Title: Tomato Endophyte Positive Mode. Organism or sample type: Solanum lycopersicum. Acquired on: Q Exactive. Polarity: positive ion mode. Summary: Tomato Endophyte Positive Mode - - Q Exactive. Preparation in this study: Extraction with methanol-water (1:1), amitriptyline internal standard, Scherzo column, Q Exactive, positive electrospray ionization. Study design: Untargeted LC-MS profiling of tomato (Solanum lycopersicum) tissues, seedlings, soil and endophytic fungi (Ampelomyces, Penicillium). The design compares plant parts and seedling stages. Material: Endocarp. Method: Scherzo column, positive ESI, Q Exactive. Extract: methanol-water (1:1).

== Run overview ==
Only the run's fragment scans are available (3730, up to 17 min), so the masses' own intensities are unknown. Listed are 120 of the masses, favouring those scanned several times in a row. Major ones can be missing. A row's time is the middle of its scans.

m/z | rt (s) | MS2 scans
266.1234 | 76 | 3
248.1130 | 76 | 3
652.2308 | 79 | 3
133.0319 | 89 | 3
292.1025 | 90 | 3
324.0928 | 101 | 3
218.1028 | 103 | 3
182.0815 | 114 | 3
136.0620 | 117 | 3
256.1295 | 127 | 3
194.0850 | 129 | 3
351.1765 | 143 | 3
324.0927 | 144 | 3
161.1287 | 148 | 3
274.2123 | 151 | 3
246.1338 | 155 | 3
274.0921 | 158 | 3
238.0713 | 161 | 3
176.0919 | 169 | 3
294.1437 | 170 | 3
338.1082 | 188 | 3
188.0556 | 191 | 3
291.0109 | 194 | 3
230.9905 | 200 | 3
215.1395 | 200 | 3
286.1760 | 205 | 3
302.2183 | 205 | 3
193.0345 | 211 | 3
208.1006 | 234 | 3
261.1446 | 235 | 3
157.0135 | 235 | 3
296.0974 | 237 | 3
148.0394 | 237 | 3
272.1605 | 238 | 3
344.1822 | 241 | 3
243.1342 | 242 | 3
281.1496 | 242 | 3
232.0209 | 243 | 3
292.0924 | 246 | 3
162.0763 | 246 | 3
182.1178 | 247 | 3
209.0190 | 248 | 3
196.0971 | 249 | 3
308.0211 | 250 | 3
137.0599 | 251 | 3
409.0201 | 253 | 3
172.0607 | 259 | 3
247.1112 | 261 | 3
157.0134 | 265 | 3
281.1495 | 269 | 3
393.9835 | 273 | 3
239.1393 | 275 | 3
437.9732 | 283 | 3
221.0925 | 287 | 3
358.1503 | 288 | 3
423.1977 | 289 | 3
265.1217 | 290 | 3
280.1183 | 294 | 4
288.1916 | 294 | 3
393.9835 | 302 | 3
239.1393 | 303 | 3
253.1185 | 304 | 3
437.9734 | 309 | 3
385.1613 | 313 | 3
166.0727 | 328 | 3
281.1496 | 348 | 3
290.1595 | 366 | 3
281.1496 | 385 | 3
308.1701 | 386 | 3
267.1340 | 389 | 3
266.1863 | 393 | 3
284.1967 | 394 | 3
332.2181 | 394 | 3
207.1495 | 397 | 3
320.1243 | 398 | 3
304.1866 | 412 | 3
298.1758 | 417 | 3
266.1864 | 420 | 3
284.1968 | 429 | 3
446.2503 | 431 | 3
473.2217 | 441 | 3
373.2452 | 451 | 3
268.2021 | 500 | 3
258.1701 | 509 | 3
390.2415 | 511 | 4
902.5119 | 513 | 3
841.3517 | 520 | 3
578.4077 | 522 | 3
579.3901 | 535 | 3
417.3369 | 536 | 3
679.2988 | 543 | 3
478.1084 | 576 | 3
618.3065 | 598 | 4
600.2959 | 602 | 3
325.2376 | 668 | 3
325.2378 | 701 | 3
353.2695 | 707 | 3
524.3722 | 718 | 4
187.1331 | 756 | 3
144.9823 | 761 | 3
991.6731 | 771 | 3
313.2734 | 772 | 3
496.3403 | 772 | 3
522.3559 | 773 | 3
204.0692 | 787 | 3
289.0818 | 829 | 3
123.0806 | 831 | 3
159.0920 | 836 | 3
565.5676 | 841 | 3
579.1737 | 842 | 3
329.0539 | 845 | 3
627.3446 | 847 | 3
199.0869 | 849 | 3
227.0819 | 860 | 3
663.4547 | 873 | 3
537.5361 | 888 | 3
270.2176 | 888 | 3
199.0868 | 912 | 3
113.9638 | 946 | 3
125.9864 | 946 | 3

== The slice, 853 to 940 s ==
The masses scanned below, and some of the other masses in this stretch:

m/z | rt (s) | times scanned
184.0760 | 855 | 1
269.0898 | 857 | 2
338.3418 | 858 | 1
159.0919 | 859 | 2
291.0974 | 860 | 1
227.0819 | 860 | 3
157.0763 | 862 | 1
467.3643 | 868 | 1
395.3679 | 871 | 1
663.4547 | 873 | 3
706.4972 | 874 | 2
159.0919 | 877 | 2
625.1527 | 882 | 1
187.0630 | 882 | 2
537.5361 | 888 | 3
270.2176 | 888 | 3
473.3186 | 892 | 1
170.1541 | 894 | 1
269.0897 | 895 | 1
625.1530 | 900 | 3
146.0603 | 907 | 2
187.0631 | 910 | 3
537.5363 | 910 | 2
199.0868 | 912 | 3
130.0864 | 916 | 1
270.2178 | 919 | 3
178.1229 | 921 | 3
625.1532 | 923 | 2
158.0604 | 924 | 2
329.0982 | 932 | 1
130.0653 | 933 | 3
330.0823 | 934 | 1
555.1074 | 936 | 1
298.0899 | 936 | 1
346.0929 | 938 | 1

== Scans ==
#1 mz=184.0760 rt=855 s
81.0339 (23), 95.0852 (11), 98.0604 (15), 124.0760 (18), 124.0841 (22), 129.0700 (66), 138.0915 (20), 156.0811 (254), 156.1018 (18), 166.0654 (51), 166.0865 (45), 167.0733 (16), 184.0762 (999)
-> Composition C12H10NO+; not identified further. Estimated probability 0.99.
Peaks: 184.0762 C12H10NO+ (precursor) | 166.0654 C12H8N+ | 156.0811 C11H10N+ | 129.0700 C10H9+ | 81.0339 C5H5O+

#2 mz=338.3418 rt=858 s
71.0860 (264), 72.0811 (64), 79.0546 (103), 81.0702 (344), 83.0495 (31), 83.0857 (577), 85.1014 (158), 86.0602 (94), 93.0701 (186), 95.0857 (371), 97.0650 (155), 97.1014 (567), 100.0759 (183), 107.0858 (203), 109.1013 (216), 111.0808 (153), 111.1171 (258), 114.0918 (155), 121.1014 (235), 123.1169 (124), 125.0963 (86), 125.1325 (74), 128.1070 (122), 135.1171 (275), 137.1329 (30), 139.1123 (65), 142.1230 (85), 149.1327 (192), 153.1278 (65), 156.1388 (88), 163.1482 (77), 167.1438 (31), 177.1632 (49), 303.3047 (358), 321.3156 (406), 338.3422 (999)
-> C22H44NO+; most likely C22H43NO as [M+H]+. No structure assigned. Estimated probability 0.97.
Peaks: 338.3422 C22H44NO+ (precursor) | 321.3156 C22H41O+ | 303.3047 C22H39+ | 177.1632 C13H21+ | 167.1438 C11H19O+ | 163.1482 C12H19+ | 156.1388 C9H18NO+ | 153.1278 C10H17O+ | 149.1327 C11H17+ | 142.1230 C8H16NO+ | 139.1123 C9H15O+ | 137.1329 C10H17+ | 135.1171 C10H15+ | 128.1070 C7H14NO+ | 125.1325 C9H17+ | 125.0963 C8H13O+ | 123.1169 C9H15+ | 121.1014 C9H13+ | 114.0918 C6H12NO+ | 111.1171 C8H15+ | 111.0808 C7H11O+ | 109.1013 C8H13+ | 107.0858 C8H11+ | 100.0759 C5H10NO+ | 97.1014 C7H13+ | 97.0650 C6H9O+ | 95.0857 C7H11+ | 93.0701 C7H9+ | 86.0602 C4H8NO+ | 85.1014 C6H13+ | 83.0857 C6H11+ | 83.0495 C5H7O+ | 81.0702 C6H9+ | 79.0546 C6H7+ | 72.0811 C4H10N+ | 71.0860 C5H11+

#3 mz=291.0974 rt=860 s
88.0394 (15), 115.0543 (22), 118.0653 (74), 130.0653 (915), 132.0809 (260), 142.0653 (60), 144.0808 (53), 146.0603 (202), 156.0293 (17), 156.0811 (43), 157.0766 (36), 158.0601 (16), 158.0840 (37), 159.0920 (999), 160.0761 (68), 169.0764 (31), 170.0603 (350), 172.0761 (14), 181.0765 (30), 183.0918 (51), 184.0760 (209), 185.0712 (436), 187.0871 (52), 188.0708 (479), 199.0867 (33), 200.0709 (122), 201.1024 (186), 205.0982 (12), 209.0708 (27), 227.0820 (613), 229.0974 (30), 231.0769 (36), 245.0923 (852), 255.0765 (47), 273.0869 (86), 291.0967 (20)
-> Tentatively Malonyltryptophan, O=C(O)CC(=O)NC(Cc1c[nH]c2ccccc12)C(=O)O (C14H14N2O5, [M+H]+). Estimated probability 0.52. Class: Carboxylic acids and derivatives.
Ranked candidates for C14H14N2O5 [M+H]+: Malonyltryptophan, O=C(O)CC(=O)NC(Cc1c[nH]c2ccccc12)C(=O)O, p=0.52 | other, p=0.48
Peaks: 291.0967 C14H15N2O5+ (precursor) | 273.0869 C14H13N2O4+ | 255.0765 C14H11N2O3+ | 245.0923 C13H13N2O3+ | 227.0820 C13H11N2O2+ | 201.1024 C12H13N2O+ | 200.0709 C12H10NO2+ | 188.0708 C11H10NO2+ | 187.0871 C11H11N2O+ | 185.0712 C11H9N2O+ | 184.0760 C12H10NO+ | 183.0918 C12H11N2+ | 170.0603 C11H8NO+ | 160.0761 C10H10NO+ | 159.0920 C10H11N2+ | 156.0811 C11H10N+ | 146.0603 C9H8NO+ | 144.0808 C10H10N+ | 142.0653 C10H8N+ | 132.0809 C9H10N+ | 130.0653 C9H8N+ | 118.0653 C8H8N+

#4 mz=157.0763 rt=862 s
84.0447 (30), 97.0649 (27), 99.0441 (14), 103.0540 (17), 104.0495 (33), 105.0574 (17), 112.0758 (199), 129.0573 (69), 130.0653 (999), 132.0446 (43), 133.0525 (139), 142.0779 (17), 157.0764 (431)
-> Best ion formula, uncertain: C10H9N2+. Estimated probability 0.79.
Peaks: 157.0764 C10H9N2+ (precursor) | 130.0653 C9H8N+

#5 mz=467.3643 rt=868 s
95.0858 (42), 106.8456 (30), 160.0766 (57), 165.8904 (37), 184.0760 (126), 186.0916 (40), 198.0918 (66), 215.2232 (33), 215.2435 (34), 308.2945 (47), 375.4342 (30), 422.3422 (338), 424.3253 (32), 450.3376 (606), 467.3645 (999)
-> Composition C30H47N2O2+; not identified further. Estimated probability 1.00.
Peaks: 467.3645 C30H47N2O2+ (precursor) | 450.3376 C30H44NO2+ | 422.3422 C29H44NO+ | 308.2945 C20H38NO+ | 198.0918 C13H12NO+ | 186.0916 C12H12NO+ | 184.0760 C12H10NO+ | 160.0766 C10H10NO+ | 95.0858 C7H11+

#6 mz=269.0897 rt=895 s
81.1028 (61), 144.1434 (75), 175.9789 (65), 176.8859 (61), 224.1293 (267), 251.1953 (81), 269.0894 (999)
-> Best ion formula, uncertain: C13H14N2NaO3+. Possibly formed in the source.

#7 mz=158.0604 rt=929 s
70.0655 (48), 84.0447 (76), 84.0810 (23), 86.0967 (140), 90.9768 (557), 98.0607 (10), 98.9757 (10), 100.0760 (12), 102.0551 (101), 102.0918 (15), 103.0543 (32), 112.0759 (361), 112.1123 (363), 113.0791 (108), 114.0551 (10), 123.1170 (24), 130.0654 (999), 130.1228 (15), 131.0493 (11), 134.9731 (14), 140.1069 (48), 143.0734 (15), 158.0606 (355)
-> Best ion formula, uncertain: C10H8NO+. This spectrum alone may not be enough to confirm it.

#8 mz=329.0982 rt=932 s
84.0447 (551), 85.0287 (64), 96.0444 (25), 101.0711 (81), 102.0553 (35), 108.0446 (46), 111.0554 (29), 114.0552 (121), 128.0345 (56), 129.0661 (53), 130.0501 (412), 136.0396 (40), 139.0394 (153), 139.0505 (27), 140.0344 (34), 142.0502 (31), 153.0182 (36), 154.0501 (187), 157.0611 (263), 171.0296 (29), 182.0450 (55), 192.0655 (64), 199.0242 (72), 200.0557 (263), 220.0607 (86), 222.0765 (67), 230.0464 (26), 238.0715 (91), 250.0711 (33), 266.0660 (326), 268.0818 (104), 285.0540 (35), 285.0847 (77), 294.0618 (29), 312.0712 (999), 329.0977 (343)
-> C13H17N2O8+; most likely C13H16N2O8 as [M+H]+. No structure assigned. Estimated probability 0.98. Class: Carboxylic acids and derivatives.
Peaks: 329.0977 C13H17N2O8+ (precursor) | 312.0712 C13H14NO8+ | 268.0818 C12H14NO6+ | 266.0660 C12H12NO6+ | 238.0715 C11H12NO5+ | 222.0765 C11H12NO4+ | 220.0607 C11H10NO4+ | 200.0557 C8H10NO5+ | 199.0242 C8H7O6+ | 192.0655 C10H10NO3+ | 182.0450 C8H8NO4+ | 157.0611 C6H9N2O3+ | 154.0501 C7H8NO3+ | 139.0394 C7H7O3+ | 136.0396 C7H6NO2+ | 130.0501 C5H8NO3+ | 129.0661 C5H9N2O2+ | 128.0345 C5H6NO3+ | 114.0552 C5H8NO2+ | 108.0446 C6H6NO+ | 101.0711 C4H9N2O+ | 85.0287 C4H5O2+ | 84.0447 C4H6NO+

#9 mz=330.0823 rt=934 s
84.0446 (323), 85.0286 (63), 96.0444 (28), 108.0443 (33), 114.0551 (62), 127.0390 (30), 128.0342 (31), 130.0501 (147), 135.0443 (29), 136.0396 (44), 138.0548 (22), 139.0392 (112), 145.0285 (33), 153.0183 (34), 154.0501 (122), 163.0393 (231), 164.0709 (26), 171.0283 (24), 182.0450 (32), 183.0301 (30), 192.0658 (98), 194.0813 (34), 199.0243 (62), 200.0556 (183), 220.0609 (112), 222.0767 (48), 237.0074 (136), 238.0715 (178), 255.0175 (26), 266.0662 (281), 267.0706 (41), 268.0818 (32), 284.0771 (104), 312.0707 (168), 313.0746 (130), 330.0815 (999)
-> Composition C13H16NO9+; not identified further. Estimated probability 1.00.
Peaks: 330.0815 C13H16NO9+ (precursor) | 312.0707 C13H14NO8+ | 284.0771 C12H14NO7+ | 268.0818 C12H14NO6+ | 266.0662 C12H12NO6+ | 238.0715 C11H12NO5+ | 222.0767 C11H12NO4+ | 220.0609 C11H10NO4+ | 200.0556 C8H10NO5+ | 199.0243 C8H7O6+ | 194.0813 C10H12NO3+ | 192.0658 C10H10NO3+ | 183.0301 C8H7O5+ | 182.0450 C8H8NO4+ | 171.0283 C7H7O5+ | 164.0709 C9H10NO2+ | 163.0393 C9H7O3+ | 154.0501 C7H8NO3+ | 153.0183 C7H5O4+ | 145.0285 C9H5O2+ | 139.0392 C7H7O3+ | 138.0548 C7H8NO2+ | 136.0396 C7H6NO2+ | 135.0443 C8H7O2+ | 130.0501 C5H8NO3+ | 128.0342 C5H6NO3+ | 127.0390 C6H7O3+ | 114.0551 C5H8NO2+ | 108.0443 C6H6NO+ | 96.0444 C5H6NO+ | 85.0286 C4H5O2+ | 84.0446 C4H6NO+

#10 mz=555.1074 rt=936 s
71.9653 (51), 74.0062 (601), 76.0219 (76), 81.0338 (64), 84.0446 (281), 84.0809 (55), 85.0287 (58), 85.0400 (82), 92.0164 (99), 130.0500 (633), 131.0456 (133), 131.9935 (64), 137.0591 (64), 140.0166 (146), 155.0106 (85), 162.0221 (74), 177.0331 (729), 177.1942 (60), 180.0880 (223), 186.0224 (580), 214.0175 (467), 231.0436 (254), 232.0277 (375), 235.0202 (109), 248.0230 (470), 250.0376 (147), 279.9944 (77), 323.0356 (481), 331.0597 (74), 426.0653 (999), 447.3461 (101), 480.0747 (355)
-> Neutral losses: C2H5NO2 to 480.0747, C5H7NO3 to 426.0653. Small ions: 130.0500 C5H8NO3+, 85.0400 C3H5N2O+, 85.0287 C4H5O2+, 84.0809 C5H10N+, 84.0446 C4H6NO+, 81.0338 C5H5O+. Possible markers: 84.0446 (glutamate or glutamine fragment). No formula scored well. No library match.

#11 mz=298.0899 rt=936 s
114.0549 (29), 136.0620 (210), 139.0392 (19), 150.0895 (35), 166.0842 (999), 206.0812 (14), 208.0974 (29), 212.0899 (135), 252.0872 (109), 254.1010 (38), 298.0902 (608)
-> Best ion formula, uncertain: C11H17NNaO7+. Estimated probability 0.51. Class: Carboxylic acids and derivatives.
Peaks: 298.0902 C11H17NNaO7+ (precursor) | 212.0899 C8H15NNaO4+ | 166.0842 C7H13NNaO2+

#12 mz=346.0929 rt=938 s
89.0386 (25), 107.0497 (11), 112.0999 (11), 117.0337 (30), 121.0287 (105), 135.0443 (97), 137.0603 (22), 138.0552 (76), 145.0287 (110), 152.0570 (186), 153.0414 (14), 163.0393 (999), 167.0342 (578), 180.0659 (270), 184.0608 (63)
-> C17H16NO7+; most likely C17H15NO7 as [M+H]+. No structure assigned. Estimated probability 0.96. Class: Carboxylic acids and derivatives.
Ranked candidates for C17H15NO7 [M+H]+: O=C(C=Cc1ccc(O)c(O)c1)NC(C(=O)O)c1ccc(O)c(O)c1 (in silico), p=0.18 | other, p=0.82
Peaks: 184.0608 C8H10NO4+ | 180.0659 C9H10NO3+ | 167.0342 C8H7O4+ | 163.0393 C9H7O3+ | 145.0287 C9H5O2+ | 138.0552 C7H8NO2+ | 135.0443 C8H7O2+ | 121.0287 C7H5O2+

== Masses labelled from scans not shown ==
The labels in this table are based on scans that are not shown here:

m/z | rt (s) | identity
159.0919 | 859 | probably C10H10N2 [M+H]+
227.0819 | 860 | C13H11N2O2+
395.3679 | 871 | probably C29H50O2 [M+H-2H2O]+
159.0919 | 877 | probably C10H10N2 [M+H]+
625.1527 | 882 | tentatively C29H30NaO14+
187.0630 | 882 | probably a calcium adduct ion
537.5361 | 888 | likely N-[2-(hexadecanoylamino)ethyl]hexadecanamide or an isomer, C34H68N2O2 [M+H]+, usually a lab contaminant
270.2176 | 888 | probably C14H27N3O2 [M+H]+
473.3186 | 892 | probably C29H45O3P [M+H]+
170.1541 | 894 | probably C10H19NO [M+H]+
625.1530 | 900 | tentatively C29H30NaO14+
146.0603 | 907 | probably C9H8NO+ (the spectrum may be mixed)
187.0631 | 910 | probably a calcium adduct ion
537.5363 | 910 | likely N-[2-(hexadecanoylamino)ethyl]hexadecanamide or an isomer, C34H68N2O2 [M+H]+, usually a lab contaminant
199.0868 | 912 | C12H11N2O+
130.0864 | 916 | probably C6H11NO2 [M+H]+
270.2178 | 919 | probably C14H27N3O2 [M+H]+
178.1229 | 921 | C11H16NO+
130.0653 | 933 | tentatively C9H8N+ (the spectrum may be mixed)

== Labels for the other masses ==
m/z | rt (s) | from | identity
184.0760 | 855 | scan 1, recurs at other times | C12H10NO+ (perhaps background, or a peak's tail)
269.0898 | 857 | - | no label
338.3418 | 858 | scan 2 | probably C22H43NO [M+H]+
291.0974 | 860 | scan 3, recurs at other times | tentatively Malonyltryptophan, C14H14N2O5 [M+H]+ (perhaps background, or a peak's tail)
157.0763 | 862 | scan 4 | tentatively C10H9N2+
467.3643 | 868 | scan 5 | C30H47N2O2+
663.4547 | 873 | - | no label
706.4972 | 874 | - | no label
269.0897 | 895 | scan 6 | tentatively C13H14N2NaO3+
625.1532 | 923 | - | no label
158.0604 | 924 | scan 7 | tentatively C10H8NO+
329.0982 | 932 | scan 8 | probably C13H16N2O8 [M+H]+
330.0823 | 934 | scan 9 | C13H16NO9+
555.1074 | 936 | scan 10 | no label
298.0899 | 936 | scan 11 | tentatively C11H17NNaO7+
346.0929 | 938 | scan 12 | probably C17H15NO7 [M+H]+